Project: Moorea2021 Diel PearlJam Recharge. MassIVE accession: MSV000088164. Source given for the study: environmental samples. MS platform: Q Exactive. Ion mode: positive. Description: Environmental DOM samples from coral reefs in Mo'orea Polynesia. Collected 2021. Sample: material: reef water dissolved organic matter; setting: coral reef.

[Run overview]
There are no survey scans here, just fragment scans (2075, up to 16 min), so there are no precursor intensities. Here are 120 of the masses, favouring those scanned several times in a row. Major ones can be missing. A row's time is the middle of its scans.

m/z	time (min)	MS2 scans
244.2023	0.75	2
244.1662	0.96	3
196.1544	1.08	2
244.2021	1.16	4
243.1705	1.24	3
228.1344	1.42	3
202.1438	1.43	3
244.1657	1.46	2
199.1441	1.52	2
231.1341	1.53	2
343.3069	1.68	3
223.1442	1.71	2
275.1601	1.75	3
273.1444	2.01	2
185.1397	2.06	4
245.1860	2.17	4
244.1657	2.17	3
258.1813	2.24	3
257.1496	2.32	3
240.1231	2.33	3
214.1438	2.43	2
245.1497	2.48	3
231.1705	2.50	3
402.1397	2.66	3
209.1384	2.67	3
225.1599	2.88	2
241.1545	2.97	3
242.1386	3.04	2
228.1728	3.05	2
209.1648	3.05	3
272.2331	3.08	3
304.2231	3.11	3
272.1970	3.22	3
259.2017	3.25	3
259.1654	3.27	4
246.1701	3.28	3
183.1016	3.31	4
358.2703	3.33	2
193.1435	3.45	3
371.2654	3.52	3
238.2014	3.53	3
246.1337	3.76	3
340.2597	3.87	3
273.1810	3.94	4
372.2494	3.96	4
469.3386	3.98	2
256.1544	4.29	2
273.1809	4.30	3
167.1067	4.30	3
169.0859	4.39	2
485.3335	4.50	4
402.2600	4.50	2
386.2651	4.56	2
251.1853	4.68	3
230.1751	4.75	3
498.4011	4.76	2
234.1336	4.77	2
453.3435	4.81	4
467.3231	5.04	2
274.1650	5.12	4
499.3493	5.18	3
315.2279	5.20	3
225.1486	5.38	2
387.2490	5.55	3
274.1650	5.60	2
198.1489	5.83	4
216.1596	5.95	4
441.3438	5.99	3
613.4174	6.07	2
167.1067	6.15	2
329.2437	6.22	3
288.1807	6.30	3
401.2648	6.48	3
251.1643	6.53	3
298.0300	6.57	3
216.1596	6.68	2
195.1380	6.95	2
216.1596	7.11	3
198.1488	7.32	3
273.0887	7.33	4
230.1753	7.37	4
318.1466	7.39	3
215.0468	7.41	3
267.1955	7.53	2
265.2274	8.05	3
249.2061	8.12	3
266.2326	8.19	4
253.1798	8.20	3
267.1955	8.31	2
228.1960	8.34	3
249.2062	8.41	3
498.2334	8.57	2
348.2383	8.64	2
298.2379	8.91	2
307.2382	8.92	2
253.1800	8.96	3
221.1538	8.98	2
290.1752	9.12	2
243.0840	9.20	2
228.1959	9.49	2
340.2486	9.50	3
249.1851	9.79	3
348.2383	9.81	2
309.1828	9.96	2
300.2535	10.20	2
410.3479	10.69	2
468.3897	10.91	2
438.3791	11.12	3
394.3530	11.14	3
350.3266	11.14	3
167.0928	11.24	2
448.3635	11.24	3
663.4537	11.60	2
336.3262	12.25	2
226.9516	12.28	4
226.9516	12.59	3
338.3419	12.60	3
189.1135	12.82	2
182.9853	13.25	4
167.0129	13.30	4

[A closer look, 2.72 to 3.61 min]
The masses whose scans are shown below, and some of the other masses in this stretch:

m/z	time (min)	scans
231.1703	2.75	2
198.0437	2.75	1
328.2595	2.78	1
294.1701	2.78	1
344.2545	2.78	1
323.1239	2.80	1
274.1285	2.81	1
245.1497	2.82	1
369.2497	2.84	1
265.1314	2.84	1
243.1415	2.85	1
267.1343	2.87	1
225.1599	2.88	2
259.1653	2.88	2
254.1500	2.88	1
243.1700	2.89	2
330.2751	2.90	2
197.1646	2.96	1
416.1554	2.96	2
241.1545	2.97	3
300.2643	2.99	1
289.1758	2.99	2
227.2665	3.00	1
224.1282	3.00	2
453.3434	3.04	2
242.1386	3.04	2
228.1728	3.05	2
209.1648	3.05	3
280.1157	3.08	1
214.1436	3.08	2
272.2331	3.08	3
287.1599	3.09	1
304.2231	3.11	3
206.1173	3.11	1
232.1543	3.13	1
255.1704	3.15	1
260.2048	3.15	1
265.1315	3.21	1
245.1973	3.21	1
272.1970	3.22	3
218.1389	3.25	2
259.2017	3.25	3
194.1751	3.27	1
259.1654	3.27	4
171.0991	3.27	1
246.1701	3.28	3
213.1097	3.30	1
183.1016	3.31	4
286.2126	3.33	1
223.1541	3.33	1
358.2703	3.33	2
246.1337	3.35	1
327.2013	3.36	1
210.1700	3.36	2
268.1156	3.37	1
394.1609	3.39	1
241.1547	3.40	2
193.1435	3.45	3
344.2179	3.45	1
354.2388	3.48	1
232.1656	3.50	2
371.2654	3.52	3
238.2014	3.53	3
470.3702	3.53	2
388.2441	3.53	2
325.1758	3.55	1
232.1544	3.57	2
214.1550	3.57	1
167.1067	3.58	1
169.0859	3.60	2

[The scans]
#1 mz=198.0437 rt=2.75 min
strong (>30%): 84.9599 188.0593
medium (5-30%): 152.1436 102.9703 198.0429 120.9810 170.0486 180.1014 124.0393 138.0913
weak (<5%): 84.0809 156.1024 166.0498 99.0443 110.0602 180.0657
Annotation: Likely calcium adduct ion: CaC7H12NO3+.

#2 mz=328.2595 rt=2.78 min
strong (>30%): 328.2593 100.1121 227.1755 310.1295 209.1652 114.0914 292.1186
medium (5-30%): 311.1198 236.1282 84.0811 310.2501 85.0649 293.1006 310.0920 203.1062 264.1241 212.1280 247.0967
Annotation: Likely formula C17H33N3O3 ([M+H]+, ion C17H34N3O3+).
Annotated peaks: 84.0811 C5H10N+; 85.0649 C5H9O+; 100.1121 C6H14N+; 114.0914 C6H12NO+; 209.1652 C12H21N2O+; 212.1280 C11H18NO3+; 227.1755 C12H23N2O2+; 310.2501 C17H32N3O2+ loss of H2O; 328.2593 precursor

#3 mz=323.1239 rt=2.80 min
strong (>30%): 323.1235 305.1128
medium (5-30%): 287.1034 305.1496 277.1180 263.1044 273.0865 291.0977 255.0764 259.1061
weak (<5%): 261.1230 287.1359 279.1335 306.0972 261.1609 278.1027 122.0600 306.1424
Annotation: Likely formula C15H18N2O6 ([M+H]+, ion C15H19N2O6+).
Annotated peaks: 122.0600 C7H8NO+; 255.0764 C14H11N2O3+; 259.1061 C11H17NO6+•; 261.1230 C14H17N2O3+ loss of CH2O3; 273.0865 C14H13N2O4+; 277.1180 C14H17N2O4+ loss of CH2O2; 278.1027 C14H16NO5+ loss of CH3NO; 279.1335 C14H19N2O4+ loss of CO2; 287.1034 C15H15N2O4+ loss of 2 H2O; 291.0977 C14H15N2O5+ loss of CH4O; 305.1128 C15H17N2O5+ loss of H2O; 306.0972 C15H16NO6+ loss of NH3; 323.1235 precursor

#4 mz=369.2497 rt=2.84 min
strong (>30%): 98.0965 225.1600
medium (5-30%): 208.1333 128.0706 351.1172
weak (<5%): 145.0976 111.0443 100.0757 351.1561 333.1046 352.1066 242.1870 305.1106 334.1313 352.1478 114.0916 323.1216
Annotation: Ion formula probably C18H33N4O4+.
Candidates for C18H32N4O4 [M+H]+, with the chance of each: 14% NC(=O)CCCCC(=O)NC1(NC(=O)CCCCC(N)=O)CCCCC1 (in silico); 86% none of these
Annotated peaks: 98.0965 C6H12N+; 100.0757 C5H10NO+; 111.0443 C6H7O2+; 128.0706 C6H10NO2+; 145.0976 C6H13N2O2+; 208.1333 C12H18NO2+; 225.1600 C12H21N2O2+

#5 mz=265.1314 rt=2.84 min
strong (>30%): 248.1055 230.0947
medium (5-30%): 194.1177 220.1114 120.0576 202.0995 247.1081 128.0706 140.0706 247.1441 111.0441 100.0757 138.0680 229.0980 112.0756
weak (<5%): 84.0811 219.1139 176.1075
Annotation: Losses from the precursor: NH3 to 248.1055, H2O + NH3 to 230.0947. Formula candidates: C10H22N2O4P+ 0.82. Top candidate: [M+H]+ of C10H21N2O4P. Assuming C10H22N2O4P+: fragment formulas: 248.1055 C10H19NO4P+, 230.0947 C10H17NO3P+, 112.0756 C6H10NO+, 100.0757 C5H10NO+, 84.0811 C5H10N+. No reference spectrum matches.

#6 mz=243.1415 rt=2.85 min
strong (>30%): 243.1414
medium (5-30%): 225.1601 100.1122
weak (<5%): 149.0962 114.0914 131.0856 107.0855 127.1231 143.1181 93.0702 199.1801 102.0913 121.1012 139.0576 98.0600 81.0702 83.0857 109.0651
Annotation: Ion formula probably C12H20NO4+. The selected precursor is its M+1 isotope peak.

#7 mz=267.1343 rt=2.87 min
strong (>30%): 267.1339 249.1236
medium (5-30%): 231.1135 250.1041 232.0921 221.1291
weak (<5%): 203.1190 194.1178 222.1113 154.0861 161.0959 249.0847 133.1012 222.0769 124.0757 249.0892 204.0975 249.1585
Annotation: Likely formula C13H18N2O4 ([M+H]+, ion C13H19N2O4+).
Annotated peaks: 154.0861 C8H12NO2+; 194.1178 C11H16NO2+ loss of C2H3NO2; 203.1190 C12H15N2O+ loss of CH2O2 + H2O; 221.1291 C12H17N2O2+ loss of CH2O2; 231.1135 C13H15N2O2+ loss of 2 H2O; 249.1236 C13H17N2O3+ loss of H2O; 267.1339 precursor

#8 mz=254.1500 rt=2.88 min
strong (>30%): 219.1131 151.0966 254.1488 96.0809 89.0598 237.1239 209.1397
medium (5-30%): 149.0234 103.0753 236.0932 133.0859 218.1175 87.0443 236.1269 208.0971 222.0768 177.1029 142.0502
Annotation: Ion formula probably C12H20N3O3+.
Annotated peaks: 87.0443 C4H7O2+; 96.0809 C6H10N+; 103.0753 C5H11O2+; 142.0502 C6H8NO3+; 177.1029 C10H13N2O+ loss of C2H7NO2; 208.0971 C11H14NO3+ loss of CH6N2; 219.1131 C12H15N2O2+ loss of H2O + NH3; 237.1239 C12H17N2O3+ loss of NH3; 254.1488 precursor

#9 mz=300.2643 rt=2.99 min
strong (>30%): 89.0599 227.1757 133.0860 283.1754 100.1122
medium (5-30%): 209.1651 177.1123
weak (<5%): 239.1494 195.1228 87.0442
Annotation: Small ions: 100.1122 C6H14N+, 89.0599 C4H9O2+. Possible markers: 89.0599 (polyethylene glycol unit). No confident formula. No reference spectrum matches.

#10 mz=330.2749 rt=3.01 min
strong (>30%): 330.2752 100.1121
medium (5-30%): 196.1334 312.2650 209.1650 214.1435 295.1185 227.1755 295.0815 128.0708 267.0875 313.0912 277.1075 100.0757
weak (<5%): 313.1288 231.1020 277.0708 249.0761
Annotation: Ion formula probably C17H36N3O3+. A better scan would help confirm this.

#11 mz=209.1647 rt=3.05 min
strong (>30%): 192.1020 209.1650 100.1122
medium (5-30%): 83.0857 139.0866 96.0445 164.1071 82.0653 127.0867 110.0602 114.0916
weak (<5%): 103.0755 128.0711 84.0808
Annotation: Ion formula probably C12H21N2O+.
Annotated peaks: 82.0653 C5H8N+; 83.0857 C6H11+; 96.0445 C5H6NO+; 100.1122 C6H14N+; 110.0602 C6H8NO+ loss of C6H13N; 114.0916 C6H12NO+ loss of C6H9N; 127.0867 C6H11N2O+ loss of C6H10; 139.0866 C7H11N2O+ loss of C5H10; 164.1071 C10H14NO+ loss of C2H7N; 209.1650 precursor

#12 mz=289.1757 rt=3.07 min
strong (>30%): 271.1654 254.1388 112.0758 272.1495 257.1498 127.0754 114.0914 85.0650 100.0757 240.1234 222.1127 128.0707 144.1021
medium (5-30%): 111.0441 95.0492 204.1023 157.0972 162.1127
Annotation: Ion formula C13H25N2O5+; adduct and structure open.
Annotated peaks: 85.0650 C5H9O+; 95.0492 C6H7O+; 100.0757 C5H10NO+; 111.0441 C6H7O2+; 112.0758 C6H10NO+; 114.0914 C6H12NO+; 127.0754 C7H11O2+; 128.0707 C6H10NO2+; 144.1021 C7H14NO2+; 157.0972 C7H13N2O2+; 162.1127 C7H16NO3+; 204.1023 C12H14NO2+; 222.1127 C12H16NO3+; 240.1234 C12H18NO4+; 254.1388 C13H20NO4+ loss of H2O + NH3; 257.1498 C12H21N2O4+ loss of CH4O; 271.1654 C13H23N2O4+ loss of H2O; 272.1495 C13H22NO5+ loss of NH3

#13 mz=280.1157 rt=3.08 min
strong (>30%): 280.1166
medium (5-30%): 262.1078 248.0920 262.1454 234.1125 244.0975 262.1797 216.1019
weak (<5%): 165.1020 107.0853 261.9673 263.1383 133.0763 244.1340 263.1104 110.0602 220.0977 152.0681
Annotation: Ion formula C12H19NNaO5+; adduct and structure open. This ion alone may not settle the call.

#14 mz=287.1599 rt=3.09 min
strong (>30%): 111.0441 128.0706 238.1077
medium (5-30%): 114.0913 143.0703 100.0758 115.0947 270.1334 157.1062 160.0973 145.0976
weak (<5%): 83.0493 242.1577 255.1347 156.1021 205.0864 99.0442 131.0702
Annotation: Ion formula probably C13H23N2O5+.
Annotated peaks: 83.0493 C5H7O+; 100.0758 C5H10NO+; 111.0441 C6H7O2+; 114.0913 C6H12NO+; 128.0706 C6H10NO2+; 143.0703 C7H11O3+; 145.0976 C6H13N2O2+; 156.1021 C8H14NO2+; 160.0973 C7H14NO3+; 205.0864 C12H13O3+; 238.1077 C12H16NO4+; 255.1347 C12H19N2O4+ loss of CH4O; 270.1334 C13H20NO5+ loss of NH3

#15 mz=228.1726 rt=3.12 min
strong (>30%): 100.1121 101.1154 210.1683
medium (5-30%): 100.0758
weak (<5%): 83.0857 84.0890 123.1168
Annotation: Small ions: 100.1121 C6H14N+, 100.0758 C5H10NO+. No confident formula. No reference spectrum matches.

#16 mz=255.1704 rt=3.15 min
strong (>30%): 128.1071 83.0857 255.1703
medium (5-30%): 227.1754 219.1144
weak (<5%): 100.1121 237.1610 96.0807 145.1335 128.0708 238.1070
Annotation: Ion formula probably C13H23N2O3+. May be an in-source fragment.
Annotated peaks: 83.0857 C6H11+; 100.1121 C6H14N+; 128.1071 C7H14NO+; 227.1754 C12H23N2O2+ loss of CO; 255.1703 precursor

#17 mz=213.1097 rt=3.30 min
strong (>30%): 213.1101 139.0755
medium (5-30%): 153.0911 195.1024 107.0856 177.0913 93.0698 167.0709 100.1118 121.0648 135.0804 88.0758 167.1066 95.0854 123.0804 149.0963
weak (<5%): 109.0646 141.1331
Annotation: Ion formula C9H18NaO4+; adduct and structure open. This ion alone may not settle the call.
Annotated peaks: 93.0698 C7H9+; 95.0854 C7H11+; 107.0856 C8H11+; 109.0646 C7H9O+; 121.0648 C8H9O+; 123.0804 C8H11O+; 135.0804 C9H11O+; 139.0755 C8H11O2+; 153.0911 C9H13O2+; 213.1101 precursor

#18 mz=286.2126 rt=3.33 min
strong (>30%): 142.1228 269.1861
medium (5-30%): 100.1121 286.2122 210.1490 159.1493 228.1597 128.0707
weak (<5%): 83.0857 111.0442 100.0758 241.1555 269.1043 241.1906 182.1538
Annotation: Likely formula C14H27N3O3 ([M+H]+, ion C14H28N3O3+).
Candidates for C14H27N3O3 [M+H]+, with the chance of each: 19% CC(=O)NCCCCCCNC(=O)CCCCC(N)=O (in silico); 81% none of these
Annotated peaks: 83.0857 C6H11+; 100.1121 C6H14N+; 128.0707 C6H10NO2+; 142.1228 C8H16NO+; 159.1493 C8H19N2O+; 210.1490 C12H20NO2+ loss of C2H8N2O; 228.1597 C12H22NO3+ loss of C2H6N2; 269.1861 C14H25N2O3+ loss of NH3; 286.2122 precursor

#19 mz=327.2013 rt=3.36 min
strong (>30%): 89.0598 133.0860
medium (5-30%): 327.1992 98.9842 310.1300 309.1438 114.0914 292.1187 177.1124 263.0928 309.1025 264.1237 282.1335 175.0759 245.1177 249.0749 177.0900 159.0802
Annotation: C14H30O8, seen as [M+H]+; assigned to heptaethylene glycol, OCCOCCOCCOCCOCCOCCOCCO. Likely class: Organooxygen compounds.
Candidates for C14H30O8 [M+H]+, with the chance of each: 100% heptaethylene glycol, OCCOCCOCCOCCOCCOCCOCCO; 0% none of these
Annotated peaks: 89.0598 C4H9O2+ (piece *CCOCCO); 133.0860 C6H13O3+ (piece *CCOCCOCCO); 159.0802 C11H11O+; 175.0759 C11H11O2+; 177.1124 C8H17O4+ (piece *CCOCCOCCOCCO); 327.1992 precursor

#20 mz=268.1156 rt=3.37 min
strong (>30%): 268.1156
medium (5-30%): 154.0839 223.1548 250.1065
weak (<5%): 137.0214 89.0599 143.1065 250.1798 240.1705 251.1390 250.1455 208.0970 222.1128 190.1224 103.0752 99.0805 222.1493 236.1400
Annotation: Likely formula C11H19NO5 ([M+Na]+, ion C11H19NNaO5+).
Annotated peaks: 89.0599 C4H9O2+; 99.0805 C6H11O+; 103.0752 C5H11O2+; 137.0214 C5H6NaO3+; 143.1065 C8H15O2+; 154.0839 C6H13NNaO2+; 208.0970 C11H14NO3+; 268.1156 precursor

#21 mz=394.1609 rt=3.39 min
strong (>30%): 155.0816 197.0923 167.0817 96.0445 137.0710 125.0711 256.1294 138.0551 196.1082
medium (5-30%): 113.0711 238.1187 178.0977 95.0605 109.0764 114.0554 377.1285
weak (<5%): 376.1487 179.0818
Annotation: Ion formula probably C18H24N3O7+.
Annotated peaks: 95.0605 C5H7N2+; 96.0445 C5H6NO+; 109.0764 C6H9N2+; 113.0711 C5H9N2O+; 114.0554 C5H8NO2+; 125.0711 C6H9N2O+; 137.0710 C7H9N2O+; 138.0551 C7H8NO2+; 155.0816 C7H11N2O2+; 167.0817 C8H11N2O2+; 178.0977 C9H12N3O+; 179.0818 C9H11N2O2+; 196.1082 C9H14N3O2+; 197.0923 C9H13N2O3+; 238.1187 C11H16N3O3+; 256.1294 C11H18N3O4+

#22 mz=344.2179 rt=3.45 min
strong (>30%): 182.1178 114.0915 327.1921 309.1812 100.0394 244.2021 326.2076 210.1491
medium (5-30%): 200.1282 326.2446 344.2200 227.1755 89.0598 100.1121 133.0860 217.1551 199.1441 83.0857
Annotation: Likely formula C16H29N3O5 ([M+H]+, ion C16H30N3O5+).
Annotated peaks: 83.0857 C6H11+; 89.0598 C4H9O2+; 100.0394 C4H6NO2+; 100.1121 C6H14N+; 114.0915 C6H12NO+; 133.0860 C6H13O3+; 182.1178 C10H16NO2+; 199.1441 C10H19N2O2+; 200.1282 C10H18NO3+; 210.1491 C12H20NO2+; 217.1551 C10H21N2O3+; 227.1755 C12H23N2O2+; 244.2021 C12H26N3O2+; 309.1812 C16H25N2O4+ loss of H2O + NH3; 326.2076 C16H28N3O4+ loss of H2O; 327.1921 C16H27N2O5+ loss of NH3; 344.2200 precursor

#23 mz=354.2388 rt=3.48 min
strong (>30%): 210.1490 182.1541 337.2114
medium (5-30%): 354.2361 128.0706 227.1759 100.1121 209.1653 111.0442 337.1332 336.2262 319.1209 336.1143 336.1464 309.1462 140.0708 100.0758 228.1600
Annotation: Ion formula C18H32N3O4+; adduct and structure open.
Annotated peaks: 100.0758 C5H10NO+; 100.1121 C6H14N+; 111.0442 C6H7O2+; 128.0706 C6H10NO2+; 140.0708 C7H10NO2+; 182.1541 C11H20NO+; 209.1653 C12H21N2O+; 210.1490 C12H20NO2+; 227.1759 C12H23N2O2+; 228.1600 C12H22NO3+; 337.2114 C18H29N2O4+ loss of NH3; 354.2361 precursor

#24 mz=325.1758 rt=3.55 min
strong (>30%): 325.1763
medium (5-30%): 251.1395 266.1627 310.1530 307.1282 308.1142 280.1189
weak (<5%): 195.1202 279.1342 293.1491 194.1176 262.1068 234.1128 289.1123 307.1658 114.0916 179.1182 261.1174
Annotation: Ion formula probably C16H25N2O5+.
Annotated peaks: 114.0916 C6H12NO+; 179.1182 C10H15N2O+; 194.1176 C11H16NO2+; 234.1128 C13H16NO3+ loss of C3H9NO2; 251.1395 C13H19N2O3+ loss of C3H6O2; 262.1068 C14H16NO4+; 266.1627 C14H22N2O3+•; 279.1342 C14H19N2O4+ loss of C2H6O; 280.1189 C14H18NO5+ loss of C2H7N; 293.1491 C15H21N2O4+ loss of CH4O; 307.1658 C16H23N2O4+ loss of H2O; 310.1530 C15H22N2O5+•; 325.1763 precursor

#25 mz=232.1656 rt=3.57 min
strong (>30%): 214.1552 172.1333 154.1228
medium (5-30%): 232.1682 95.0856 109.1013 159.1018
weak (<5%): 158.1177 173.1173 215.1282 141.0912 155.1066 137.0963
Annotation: Likely formula C10H21N3O3 ([M+H]+, ion C10H22N3O3+).
Annotated peaks: 95.0856 C7H11+; 109.1013 C8H13+; 154.1228 C9H16NO+ loss of CH6N2O2; 158.1177 C8H16NO2+ loss of C2H6N2O; 159.1018 C8H15O3+ loss of C2H7N3; 172.1333 C9H18NO2+ loss of CH4N2O; 214.1552 C10H20N3O2+ loss of H2O; 232.1682 precursor

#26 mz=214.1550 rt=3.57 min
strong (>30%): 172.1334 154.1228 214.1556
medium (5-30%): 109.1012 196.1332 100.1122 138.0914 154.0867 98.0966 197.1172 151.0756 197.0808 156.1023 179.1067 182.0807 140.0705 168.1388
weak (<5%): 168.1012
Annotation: Comes out with scan 25, and together they fit one molecule, C10H21N3O3, as [M+H]+ there and [M+H-H2O]+ here. The ion is then C10H20N3O2+.
Annotated peaks: 98.0966 C6H12N+; 100.1122 C6H14N+; 109.1012 C8H13+; 138.0914 C8H12NO+ loss of C2H8N2O; 140.0705 C7H10NO2+ loss of C3H10N2; 154.0867 C8H12NO2+ loss of C2H8N2; 154.1228 C9H16NO+ loss of CH4N2O; 156.1023 C8H14NO2+ loss of C2H6N2; 168.1012 C9H14NO2+ loss of CH6N2; 172.1334 C9H18NO2+ loss of CH2N2; 214.1556 precursor

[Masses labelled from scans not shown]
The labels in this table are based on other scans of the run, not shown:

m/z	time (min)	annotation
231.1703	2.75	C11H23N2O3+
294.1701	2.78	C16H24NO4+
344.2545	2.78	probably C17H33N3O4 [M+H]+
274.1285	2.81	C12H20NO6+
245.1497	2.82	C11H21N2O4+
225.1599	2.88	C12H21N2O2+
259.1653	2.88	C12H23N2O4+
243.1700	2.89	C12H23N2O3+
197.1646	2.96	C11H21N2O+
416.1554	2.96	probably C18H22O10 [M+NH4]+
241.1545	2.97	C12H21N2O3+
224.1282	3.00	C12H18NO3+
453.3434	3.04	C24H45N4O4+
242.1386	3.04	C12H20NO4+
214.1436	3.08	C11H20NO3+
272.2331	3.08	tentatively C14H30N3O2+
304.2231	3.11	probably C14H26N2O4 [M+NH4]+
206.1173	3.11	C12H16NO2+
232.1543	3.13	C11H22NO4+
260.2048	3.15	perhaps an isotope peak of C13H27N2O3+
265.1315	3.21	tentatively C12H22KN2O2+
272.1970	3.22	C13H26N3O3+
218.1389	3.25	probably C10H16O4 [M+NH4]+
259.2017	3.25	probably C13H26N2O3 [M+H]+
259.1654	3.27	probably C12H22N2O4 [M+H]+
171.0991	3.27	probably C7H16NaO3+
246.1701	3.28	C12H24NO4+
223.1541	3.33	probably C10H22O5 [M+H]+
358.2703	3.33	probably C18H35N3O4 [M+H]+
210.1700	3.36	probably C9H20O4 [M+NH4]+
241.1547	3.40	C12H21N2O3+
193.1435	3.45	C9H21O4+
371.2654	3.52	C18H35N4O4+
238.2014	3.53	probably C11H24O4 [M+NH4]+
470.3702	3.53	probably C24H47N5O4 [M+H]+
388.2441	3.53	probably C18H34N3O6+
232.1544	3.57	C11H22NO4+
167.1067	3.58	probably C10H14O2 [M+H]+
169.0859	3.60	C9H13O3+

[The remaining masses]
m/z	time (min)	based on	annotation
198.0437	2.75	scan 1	probably a calcium adduct ion
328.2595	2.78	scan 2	probably C17H33N3O3 [M+H]+
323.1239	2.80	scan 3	probably C15H18N2O6 [M+H]+
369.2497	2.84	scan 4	tentatively C18H33N4O4+
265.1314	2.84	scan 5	not assigned
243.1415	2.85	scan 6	perhaps an isotope peak of C12H20NO4+
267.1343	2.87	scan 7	probably C13H18N2O4 [M+H]+
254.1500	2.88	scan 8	tentatively C12H20N3O3+
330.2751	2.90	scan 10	tentatively C17H36N3O3+
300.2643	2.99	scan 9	not assigned
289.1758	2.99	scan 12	C13H25N2O5+
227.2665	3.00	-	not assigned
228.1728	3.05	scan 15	not assigned
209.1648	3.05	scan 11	tentatively C12H21N2O+
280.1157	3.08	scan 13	probably C12H19NNaO5+
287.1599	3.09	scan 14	tentatively C13H23N2O5+
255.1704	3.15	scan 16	tentatively C13H23N2O3+
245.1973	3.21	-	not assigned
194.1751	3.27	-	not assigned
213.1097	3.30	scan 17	probably C9H18NaO4+
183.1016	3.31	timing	probably [M+H-H2O]+ of the molecule that gives 218.1389 (C10H16O4)
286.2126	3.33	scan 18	probably C14H27N3O3 [M+H]+
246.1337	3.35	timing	probably [M+H]+ of the molecule that gives 268.1156 (C11H19NO5)
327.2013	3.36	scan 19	heptaethylene glycol, C14H30O8 [M+H]+, usually a lab contaminant
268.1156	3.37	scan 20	probably C11H19NO5 [M+Na]+
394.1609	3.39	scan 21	tentatively C18H24N3O7+
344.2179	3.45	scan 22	probably C16H29N3O5 [M+H]+
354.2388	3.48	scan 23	C18H32N3O4+
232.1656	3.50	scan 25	probably C10H21N3O3 [M+H]+
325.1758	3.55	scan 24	tentatively C16H25N2O5+
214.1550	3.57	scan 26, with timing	probably [M+H-H2O]+ of the molecule that gives 232.1656 (C10H21N3O3)

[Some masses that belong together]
- At 3.25 min, 2 masses probably come from one molecule, C10H16O4: 218.1389 [M+NH4]+ and 183.1016 [M+H-H2O]+.
- At 3.37 min, 2 masses probably come from one molecule, C11H19NO5: 268.1156 [M+Na]+ and 246.1337 [M+H]+.
- At 3.50 min, 2 masses probably come from one molecule, C10H21N3O3: 232.1656 [M+H]+ and 214.1550 [M+H-H2O]+.